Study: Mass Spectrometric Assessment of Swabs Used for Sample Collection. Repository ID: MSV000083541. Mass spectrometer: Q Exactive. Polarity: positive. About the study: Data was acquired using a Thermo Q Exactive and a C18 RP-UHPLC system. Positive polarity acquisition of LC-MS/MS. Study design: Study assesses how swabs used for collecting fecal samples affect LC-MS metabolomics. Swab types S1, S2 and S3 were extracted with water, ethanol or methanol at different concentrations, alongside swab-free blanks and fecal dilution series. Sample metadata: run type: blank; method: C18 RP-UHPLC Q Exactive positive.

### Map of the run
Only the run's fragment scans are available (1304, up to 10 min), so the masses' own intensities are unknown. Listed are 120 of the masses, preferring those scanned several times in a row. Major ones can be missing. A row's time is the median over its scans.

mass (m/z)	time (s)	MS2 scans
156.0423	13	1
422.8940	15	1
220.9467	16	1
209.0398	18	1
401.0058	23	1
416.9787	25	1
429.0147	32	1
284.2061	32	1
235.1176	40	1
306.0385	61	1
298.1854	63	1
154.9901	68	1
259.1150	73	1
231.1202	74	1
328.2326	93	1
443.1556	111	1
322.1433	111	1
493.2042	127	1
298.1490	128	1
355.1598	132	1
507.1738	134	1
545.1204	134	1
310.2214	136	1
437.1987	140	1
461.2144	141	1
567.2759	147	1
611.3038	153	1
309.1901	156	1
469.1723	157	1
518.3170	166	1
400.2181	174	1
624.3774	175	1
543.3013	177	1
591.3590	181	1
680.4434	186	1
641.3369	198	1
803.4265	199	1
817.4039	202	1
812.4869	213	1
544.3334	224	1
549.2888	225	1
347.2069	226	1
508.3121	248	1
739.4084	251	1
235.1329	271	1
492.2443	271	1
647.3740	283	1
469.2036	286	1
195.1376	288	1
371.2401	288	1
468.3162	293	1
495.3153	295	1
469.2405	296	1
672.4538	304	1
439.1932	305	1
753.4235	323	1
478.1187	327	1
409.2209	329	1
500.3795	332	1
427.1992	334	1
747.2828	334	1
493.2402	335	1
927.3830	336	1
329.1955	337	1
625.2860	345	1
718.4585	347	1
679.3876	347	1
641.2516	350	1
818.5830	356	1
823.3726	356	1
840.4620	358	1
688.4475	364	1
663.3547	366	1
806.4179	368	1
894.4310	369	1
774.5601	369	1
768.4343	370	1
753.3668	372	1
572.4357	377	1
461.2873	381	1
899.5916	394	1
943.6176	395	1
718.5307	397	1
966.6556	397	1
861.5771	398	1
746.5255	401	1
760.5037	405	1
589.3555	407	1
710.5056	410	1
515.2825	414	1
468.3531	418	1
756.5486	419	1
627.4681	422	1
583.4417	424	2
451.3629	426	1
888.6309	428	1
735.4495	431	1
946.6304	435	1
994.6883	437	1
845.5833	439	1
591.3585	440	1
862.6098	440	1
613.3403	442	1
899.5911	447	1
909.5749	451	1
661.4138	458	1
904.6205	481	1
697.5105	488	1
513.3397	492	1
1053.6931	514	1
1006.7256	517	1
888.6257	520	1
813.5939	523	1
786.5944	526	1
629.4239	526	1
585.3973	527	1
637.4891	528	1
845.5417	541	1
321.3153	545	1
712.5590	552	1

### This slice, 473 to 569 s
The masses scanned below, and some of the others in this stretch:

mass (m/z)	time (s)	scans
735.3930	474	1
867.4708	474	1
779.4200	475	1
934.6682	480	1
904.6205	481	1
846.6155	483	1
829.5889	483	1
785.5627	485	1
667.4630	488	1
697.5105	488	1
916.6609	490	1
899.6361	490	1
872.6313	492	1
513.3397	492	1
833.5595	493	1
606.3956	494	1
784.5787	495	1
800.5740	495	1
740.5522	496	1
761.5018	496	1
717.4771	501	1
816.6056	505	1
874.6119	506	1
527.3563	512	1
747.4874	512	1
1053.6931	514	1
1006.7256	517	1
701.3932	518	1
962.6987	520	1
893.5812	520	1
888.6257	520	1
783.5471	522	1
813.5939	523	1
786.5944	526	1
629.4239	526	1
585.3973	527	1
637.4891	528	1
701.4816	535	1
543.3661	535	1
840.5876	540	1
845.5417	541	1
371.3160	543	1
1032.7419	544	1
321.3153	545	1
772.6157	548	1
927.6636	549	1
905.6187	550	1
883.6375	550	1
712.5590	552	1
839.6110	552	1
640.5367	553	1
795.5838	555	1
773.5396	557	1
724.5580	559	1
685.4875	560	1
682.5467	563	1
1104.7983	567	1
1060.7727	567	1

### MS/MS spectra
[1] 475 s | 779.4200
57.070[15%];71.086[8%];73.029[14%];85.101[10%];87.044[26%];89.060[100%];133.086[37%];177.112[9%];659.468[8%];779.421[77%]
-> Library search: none. No confident formula. Fragments with one fitting formula: 89.060 C4H9O2+, 87.044 C4H7O2+, 85.101 C6H13+, 73.029 C3H5O2+, 71.086 C5H11+, 57.070 C4H9+. Commonly read as 89.060 (polyethylene glycol unit), though other structures fit.

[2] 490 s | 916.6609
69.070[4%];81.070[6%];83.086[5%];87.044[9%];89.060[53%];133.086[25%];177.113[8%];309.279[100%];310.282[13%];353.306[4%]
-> Likely CCCCCCCCC=CCCCCCCCC(=O)OCCOCCOCCOCCOCCOCCOCCOCCOCCOCCOCCOCCOCCOCCO or a close isomer (C46H90O16, [M+NH4]+). (p = 0.73).
Peaks: 309.279 = C20H37O2+; 89.060 = C4H9O2+; 87.044 = C4H7O2+; 83.086 = C6H11+; 81.070 = C6H9+; 69.070 = C5H9+

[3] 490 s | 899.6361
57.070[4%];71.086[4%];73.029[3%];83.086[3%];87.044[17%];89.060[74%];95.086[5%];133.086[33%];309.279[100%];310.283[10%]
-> Comes out with scan 2, and the two masses fit one molecule, C46H90O16, as [M+NH4]+ there and [M+H]+ here. Without that clue: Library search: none. No confident formula. Fragments with one fitting formula: 95.086 C7H11+, 89.060 C4H9O2+, 87.044 C4H7O2+. Commonly read as 89.060 (polyethylene glycol unit), though other structures fit.

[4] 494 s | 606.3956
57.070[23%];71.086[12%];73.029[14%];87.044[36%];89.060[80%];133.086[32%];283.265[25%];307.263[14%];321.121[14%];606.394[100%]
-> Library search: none. No confident formula. Fragments with one fitting formula: 89.060 C4H9O2+, 87.044 C4H7O2+, 73.029 C3H5O2+, 71.086 C5H11+, 57.070 C4H9+. Commonly read as 89.060 (polyethylene glycol unit), though other structures fit.

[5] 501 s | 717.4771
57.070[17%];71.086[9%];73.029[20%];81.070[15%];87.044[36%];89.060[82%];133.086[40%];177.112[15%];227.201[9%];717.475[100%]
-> Tentatively CCCCCCCCCC(=O)OCCOCCOCCOCCOCCOCCOCCOCCOCCOC(=O)CCCCCCC (C36H70O12, [M+Na]+). Another ion of the same compound would help confirm this. (p = 0.54).
Peaks: 717.475 = C36H70NaO12+ precursor; 227.201 = C14H27O2+; 89.060 = C4H9O2+; 87.044 = C4H7O2+; 81.070 = C6H9+; 73.029 = C3H5O2+; 71.086 = C5H11+; 57.070 = C4H9+

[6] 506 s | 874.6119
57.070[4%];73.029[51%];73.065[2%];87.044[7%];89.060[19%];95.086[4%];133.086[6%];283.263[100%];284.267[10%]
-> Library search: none. No confident formula. Fragments with one fitting formula: 89.060 C4H9O2+, 87.044 C4H7O2+, 73.029 C3H5O2+. Commonly read as 89.060 (polyethylene glycol unit), though other structures fit.

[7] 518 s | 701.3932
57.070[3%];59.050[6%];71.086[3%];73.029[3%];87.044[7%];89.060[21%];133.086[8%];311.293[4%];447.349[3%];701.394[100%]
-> Likely HO-PEG15-OH, OCCOCCOCCOCCOCCOCCOCCOCCOCCOCCOCCOCCOCCOCCOCCO (C30H62O16, [M+Na]+). Another ion of the same compound would help confirm this. (p = 0.80).
Peaks: 701.394 = C30H62NaO16+ precursor; 447.349 = C28H47O4+; 89.060 = C4H9O2+; 87.044 = C4H7O2+; 73.029 = C3H5O2+; 71.086 = C5H11+; 59.050 = C3H7O+; 57.070 = C4H9+

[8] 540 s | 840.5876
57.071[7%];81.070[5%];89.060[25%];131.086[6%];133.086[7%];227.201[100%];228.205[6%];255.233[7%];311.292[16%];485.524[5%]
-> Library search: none. No confident formula. Fragments with one fitting formula: 131.086 C10H11+, 89.060 C4H9O2+, 57.071 C4H9+. Commonly read as 89.060 (polyethylene glycol unit), though other structures fit.

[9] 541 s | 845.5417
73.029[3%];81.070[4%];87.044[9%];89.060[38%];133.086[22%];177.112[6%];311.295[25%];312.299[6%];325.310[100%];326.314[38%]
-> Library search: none. No confident formula. Fragments with one fitting formula: 89.060 C4H9O2+, 87.044 C4H7O2+. Commonly read as 89.060 (polyethylene glycol unit), though other structures fit.

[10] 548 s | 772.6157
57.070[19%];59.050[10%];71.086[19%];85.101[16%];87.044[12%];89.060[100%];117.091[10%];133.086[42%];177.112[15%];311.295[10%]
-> [M+NH4]+ of C40H82O12; a weak lead is CCCCCCCCCCCCCCCCCCOCCOCCOCCOCCOCCOCCOCCOCCOCCOCCOCCO or something close to it. (p = 0.57).
Peaks: 311.295 = C20H39O2+; 117.091 = C6H13O2+; 89.060 = C4H9O2+; 87.044 = C4H7O2+; 85.101 = C6H13+; 71.086 = C5H11+; 59.050 = C3H7O+; 57.070 = C4H9+

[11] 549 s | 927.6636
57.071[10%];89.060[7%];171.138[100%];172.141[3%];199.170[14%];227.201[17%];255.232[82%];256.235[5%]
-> Tentative composition C48H95O16+. Another ion of the same compound would help confirm this. (p = 0.72).
Peaks: 255.232 = C16H31O2+; 227.201 = C14H27O2+; 199.170 = C12H23O2+; 171.138 = C10H19O2+; 89.060 = C4H9O2+; 57.071 = C4H9+

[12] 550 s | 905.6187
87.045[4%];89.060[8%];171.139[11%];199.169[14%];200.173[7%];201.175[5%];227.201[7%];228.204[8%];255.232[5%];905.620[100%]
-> Composition C46H90NaO15+; not identified further. Another ion of the same compound would help confirm this.

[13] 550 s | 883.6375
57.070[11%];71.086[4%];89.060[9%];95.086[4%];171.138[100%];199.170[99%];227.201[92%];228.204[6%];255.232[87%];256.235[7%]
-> Tentative composition C46H91O15+. Another ion of the same compound would help confirm this. (p = 0.65).
Peaks: 255.232 = C16H31O2+; 227.201 = C14H27O2+; 199.170 = C12H23O2+; 171.138 = C10H19O2+; 89.060 = C4H9O2+; 57.070 = C4H9+

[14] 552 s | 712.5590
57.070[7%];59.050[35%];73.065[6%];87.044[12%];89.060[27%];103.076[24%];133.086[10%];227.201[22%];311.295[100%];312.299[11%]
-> [M+NH4]+ of C37H74O11; a weak lead is CCCCCCCCCCCCCCCCCC(=O)OCCOCCOCCOCCOCCOCCOCCOCCOCCOC or something close to it. (p = 0.62).
Peaks: 311.295 = C20H39O2+; 227.201 = C14H27O2+; 103.076 = C5H11O2+; 87.044 = C4H7O2+; 73.065 = C4H9O+; 59.050 = C3H7O+; 57.070 = C4H9+

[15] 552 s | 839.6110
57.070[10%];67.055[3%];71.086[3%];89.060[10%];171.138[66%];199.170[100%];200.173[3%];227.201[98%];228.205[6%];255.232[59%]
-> Tentative composition C44H87O14+. Another ion of the same compound would help confirm this. (p = 0.64).
Peaks: 255.232 = C16H31O2+; 227.201 = C14H27O2+; 199.170 = C12H23O2+; 171.138 = C10H19O2+; 89.060 = C4H9O2+; 57.070 = C4H9+

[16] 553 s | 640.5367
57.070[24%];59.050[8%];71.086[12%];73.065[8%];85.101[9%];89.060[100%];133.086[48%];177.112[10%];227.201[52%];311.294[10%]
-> [M+NH4]+ of C34H70O9; a weak lead is CCCCCCCCCCCCCCCCCCOCCOCCOCCOCCOCCOCCOCCOCCO or something close to it. (p = 0.58). Class: Organooxygen compounds.
Peaks: 311.294 = C20H39O2+; 227.201 = C14H27O2+; 85.101 = C6H13+; 73.065 = C4H9O+; 71.086 = C5H11+; 59.050 = C3H7O+; 57.070 = C4H9+

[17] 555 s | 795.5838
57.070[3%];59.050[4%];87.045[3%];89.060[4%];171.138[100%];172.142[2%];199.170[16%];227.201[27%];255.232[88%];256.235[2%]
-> Tentative composition C42H83O13+. (p = 0.58).
Peaks: 255.232 = C16H31O2+; 227.201 = C14H27O2+; 199.170 = C12H23O2+; 171.138 = C10H19O2+; 89.060 = C4H9O2+
Ranked candidates for C42H82O13 [M+H]+: CCCCCCCCCCCCCC(=O)OCCOCCOCCOCCOCCOCCOCCOCCOCCOCCOC(=O)CCCCCCC (in silico), p=0.22; other, p=0.78

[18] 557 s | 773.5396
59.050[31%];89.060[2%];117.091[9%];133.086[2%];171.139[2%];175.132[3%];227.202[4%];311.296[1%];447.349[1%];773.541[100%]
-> [M+Na]+ of C40H78O12; a weak lead is CCCCCCCCCCCC(=O)OCCOCCOCCOCCOCCOCCOCCOCCOCCOC(=O)CCCCCCCCC or something close to it. Another ion of the same compound would help confirm this. (p = 0.52).
Peaks: 773.541 = C40H78NaO12+ precursor; 311.296 = C20H39O2+; 227.202 = C14H27O2+; 175.132 = C9H19O3+; 171.139 = C10H19O2+; 117.091 = C6H13O2+; 89.060 = C4H9O2+; 59.050 = C3H7O+

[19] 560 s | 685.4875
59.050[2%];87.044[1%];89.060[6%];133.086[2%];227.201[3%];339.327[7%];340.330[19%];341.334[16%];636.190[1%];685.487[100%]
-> Composition C36H70NaO10+; not identified further. Another ion of the same compound would help confirm this.

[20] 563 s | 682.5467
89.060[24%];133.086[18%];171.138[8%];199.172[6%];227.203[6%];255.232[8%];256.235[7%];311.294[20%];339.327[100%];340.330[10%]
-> Ion C36H76NO10+, likely [M+NH4]+ of C36H72O10; structure open. (p = 0.80).
Peaks: 339.327 = C22H43O2+; 311.294 = C20H39O2+; 255.232 = C16H31O2+; 171.138 = C10H19O2+
Ranked candidates for C36H72O10 [M+NH4]+: CCCCCCCCCCCCCCCCCCCC(=O)OCCOCCOCCOCCOCCOCCOCCOCCO (in silico), p=0.18; CCCCCCCCC=CCCCCCCCCOCCOCCOCCOCCOCCOCCOCCOCCOCCO, p=0.05; other, p=0.77

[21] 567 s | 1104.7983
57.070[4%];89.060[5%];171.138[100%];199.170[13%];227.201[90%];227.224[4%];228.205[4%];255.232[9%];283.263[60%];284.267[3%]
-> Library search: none. No confident formula. Fragments with one fitting formula: 171.138 C10H19O2+, 89.060 C4H9O2+.

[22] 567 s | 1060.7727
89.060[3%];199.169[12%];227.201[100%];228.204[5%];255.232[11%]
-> Ion C54H110NO18+, likely [M+NH4]+ of C54H106O18; structure open. (p = 0.75).
Peaks: 255.232 = C16H31O2+; 227.201 = C14H27O2+; 199.169 = C12H23O2+
Ranked candidates for C54H106O18 [M+NH4]+: CCCCCCCCCCCC(=O)OCCOCCOCCOCCOCCOCCOCCOCCOCCOCCOCCOCCOCCOCCOCCOC(=O)CCCCCCCCCCC (in silico), p=0.12; CCCCCCCCCCCCCC(=O)OCCOCCOCCOCCOCCOCCOCCOCCOCCOCCOCCOCCOCCOCCOCCOC(=O)CCCCCCCCC (in silico), p=0.05; other, p=0.83

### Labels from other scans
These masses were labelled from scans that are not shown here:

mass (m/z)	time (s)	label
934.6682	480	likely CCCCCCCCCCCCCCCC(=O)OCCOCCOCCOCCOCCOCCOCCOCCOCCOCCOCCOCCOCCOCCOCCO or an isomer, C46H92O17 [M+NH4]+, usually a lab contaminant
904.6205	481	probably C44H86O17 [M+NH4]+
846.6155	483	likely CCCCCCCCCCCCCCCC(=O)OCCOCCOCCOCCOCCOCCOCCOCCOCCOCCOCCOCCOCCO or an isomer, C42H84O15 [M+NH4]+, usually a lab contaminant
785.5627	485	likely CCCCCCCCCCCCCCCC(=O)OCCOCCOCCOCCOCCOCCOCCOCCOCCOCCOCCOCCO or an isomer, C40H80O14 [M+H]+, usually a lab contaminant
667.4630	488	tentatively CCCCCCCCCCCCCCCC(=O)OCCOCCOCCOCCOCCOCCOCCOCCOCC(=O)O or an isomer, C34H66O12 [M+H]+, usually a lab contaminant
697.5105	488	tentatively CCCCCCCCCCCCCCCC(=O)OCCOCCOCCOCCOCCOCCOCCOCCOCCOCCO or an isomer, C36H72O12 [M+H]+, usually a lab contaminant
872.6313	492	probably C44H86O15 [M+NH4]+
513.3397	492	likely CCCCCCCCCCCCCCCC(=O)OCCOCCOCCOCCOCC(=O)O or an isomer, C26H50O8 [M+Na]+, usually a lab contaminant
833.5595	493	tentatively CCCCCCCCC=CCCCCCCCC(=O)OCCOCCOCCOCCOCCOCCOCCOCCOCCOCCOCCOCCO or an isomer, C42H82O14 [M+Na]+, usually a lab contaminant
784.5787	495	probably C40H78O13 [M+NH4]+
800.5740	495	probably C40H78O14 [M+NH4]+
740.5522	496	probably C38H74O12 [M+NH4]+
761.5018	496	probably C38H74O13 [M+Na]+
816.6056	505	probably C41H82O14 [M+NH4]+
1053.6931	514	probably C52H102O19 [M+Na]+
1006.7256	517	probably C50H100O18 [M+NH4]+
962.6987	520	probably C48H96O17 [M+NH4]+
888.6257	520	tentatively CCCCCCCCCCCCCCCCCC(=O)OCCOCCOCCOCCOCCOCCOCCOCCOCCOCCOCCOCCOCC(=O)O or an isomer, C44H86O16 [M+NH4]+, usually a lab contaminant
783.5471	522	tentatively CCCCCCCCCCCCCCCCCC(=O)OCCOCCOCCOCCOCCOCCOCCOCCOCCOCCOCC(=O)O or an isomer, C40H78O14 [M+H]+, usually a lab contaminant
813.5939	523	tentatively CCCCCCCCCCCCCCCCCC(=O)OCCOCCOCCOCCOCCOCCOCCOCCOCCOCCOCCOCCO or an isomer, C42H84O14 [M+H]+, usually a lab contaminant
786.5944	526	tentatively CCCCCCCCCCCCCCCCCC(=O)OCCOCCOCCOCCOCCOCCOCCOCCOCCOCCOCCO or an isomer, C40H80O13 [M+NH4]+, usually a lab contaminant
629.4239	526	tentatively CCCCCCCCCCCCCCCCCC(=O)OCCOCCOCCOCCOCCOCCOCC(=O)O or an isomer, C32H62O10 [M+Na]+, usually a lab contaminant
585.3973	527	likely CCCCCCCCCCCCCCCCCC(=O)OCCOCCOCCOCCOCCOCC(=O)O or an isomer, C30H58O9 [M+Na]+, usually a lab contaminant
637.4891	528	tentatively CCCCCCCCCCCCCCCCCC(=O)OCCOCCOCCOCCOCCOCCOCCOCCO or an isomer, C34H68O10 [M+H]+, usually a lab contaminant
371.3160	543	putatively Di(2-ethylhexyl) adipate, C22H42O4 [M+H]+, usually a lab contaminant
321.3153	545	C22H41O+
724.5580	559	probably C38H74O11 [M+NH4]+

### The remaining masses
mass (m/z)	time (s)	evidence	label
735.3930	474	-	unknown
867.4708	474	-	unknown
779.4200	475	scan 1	unknown
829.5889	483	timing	probably [M+H]+ of the molecule that gives 846.6155 (C42H84O15), usually a lab contaminant
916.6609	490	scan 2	likely CCCCCCCCC=CCCCCCCCC(=O)OCCOCCOCCOCCOCCOCCOCCOCCOCCOCCOCCOCCOCCOCCO or an isomer, C46H90O16 [M+NH4]+, usually a lab contaminant
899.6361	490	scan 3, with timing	probably [M+H]+ of the molecule that gives 916.6609 (C46H90O16), usually a lab contaminant
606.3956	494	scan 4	unknown
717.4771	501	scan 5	tentatively CCCCCCCCCC(=O)OCCOCCOCCOCCOCCOCCOCCOCCOCCOC(=O)CCCCCCC, C36H70O12 [M+Na]+, usually a lab contaminant
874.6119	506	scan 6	unknown
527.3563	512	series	likely a PEG-type polymer or detergent, in a series with steps of C2H4O
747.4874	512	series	likely a PEG-type polymer or detergent, in a series with steps of C2H4O
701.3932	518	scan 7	likely HO-PEG15-OH, C30H62O16 [M+Na]+, usually a lab contaminant
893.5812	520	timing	probably [M+Na]+ of the molecule that gives 888.6257 (C44H86O16), usually a lab contaminant
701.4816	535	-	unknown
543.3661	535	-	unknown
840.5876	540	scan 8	unknown
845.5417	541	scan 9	unknown
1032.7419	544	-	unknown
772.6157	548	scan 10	tentatively CCCCCCCCCCCCCCCCCCOCCOCCOCCOCCOCCOCCOCCOCCOCCOCCOCCO or an isomer, C40H82O12 [M+NH4]+, usually a lab contaminant
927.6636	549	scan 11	tentatively C48H95O16+
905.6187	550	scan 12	probably C46H90NaO15+
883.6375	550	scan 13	tentatively C46H91O15+
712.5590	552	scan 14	tentatively CCCCCCCCCCCCCCCCCC(=O)OCCOCCOCCOCCOCCOCCOCCOCCOCCOC or an isomer, C37H74O11 [M+NH4]+, usually a lab contaminant
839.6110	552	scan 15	tentatively C44H87O14+
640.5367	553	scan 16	tentatively CCCCCCCCCCCCCCCCCCOCCOCCOCCOCCOCCOCCOCCOCCO or an isomer, C34H70O9 [M+NH4]+, usually a lab contaminant
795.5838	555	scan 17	tentatively C42H83O13+
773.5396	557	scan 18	tentatively CCCCCCCCCCCC(=O)OCCOCCOCCOCCOCCOCCOCCOCCOCCOC(=O)CCCCCCCCC or an isomer, C40H78O12 [M+Na]+, usually a lab contaminant
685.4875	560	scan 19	probably C36H70NaO10+
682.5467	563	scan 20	probably C36H72O10 [M+NH4]+
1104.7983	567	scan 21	unknown
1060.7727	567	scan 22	probably C54H106O18 [M+NH4]+

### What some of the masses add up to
- At 483 s, 2 masses probably come from one molecule, likely CCCCCCCCCCCCCCCC(=O)OCCOCCOCCOCCOCCOCCOCCOCCOCCOCCOCCOCCOCCO or an isomer (C42H84O15), usually a lab contaminant: 846.6155 [M+NH4]+ and 829.5889 [M+H]+.
- At 490 s, 2 masses probably come from one molecule, likely CCCCCCCCC=CCCCCCCCC(=O)OCCOCCOCCOCCOCCOCCOCCOCCOCCOCCOCCOCCOCCOCCO or an isomer (C46H90O16), usually a lab contaminant: 916.6609 [M+NH4]+ and 899.6361 [M+H]+.
- At 520 s, 2 masses probably come from one molecule, tentatively CCCCCCCCCCCCCCCCCC(=O)OCCOCCOCCOCCOCCOCCOCCOCCOCCOCCOCCOCCOCC(=O)O or an isomer (C44H86O16), usually a lab contaminant: 888.6257 [M+NH4]+ and 893.5812 [M+Na]+.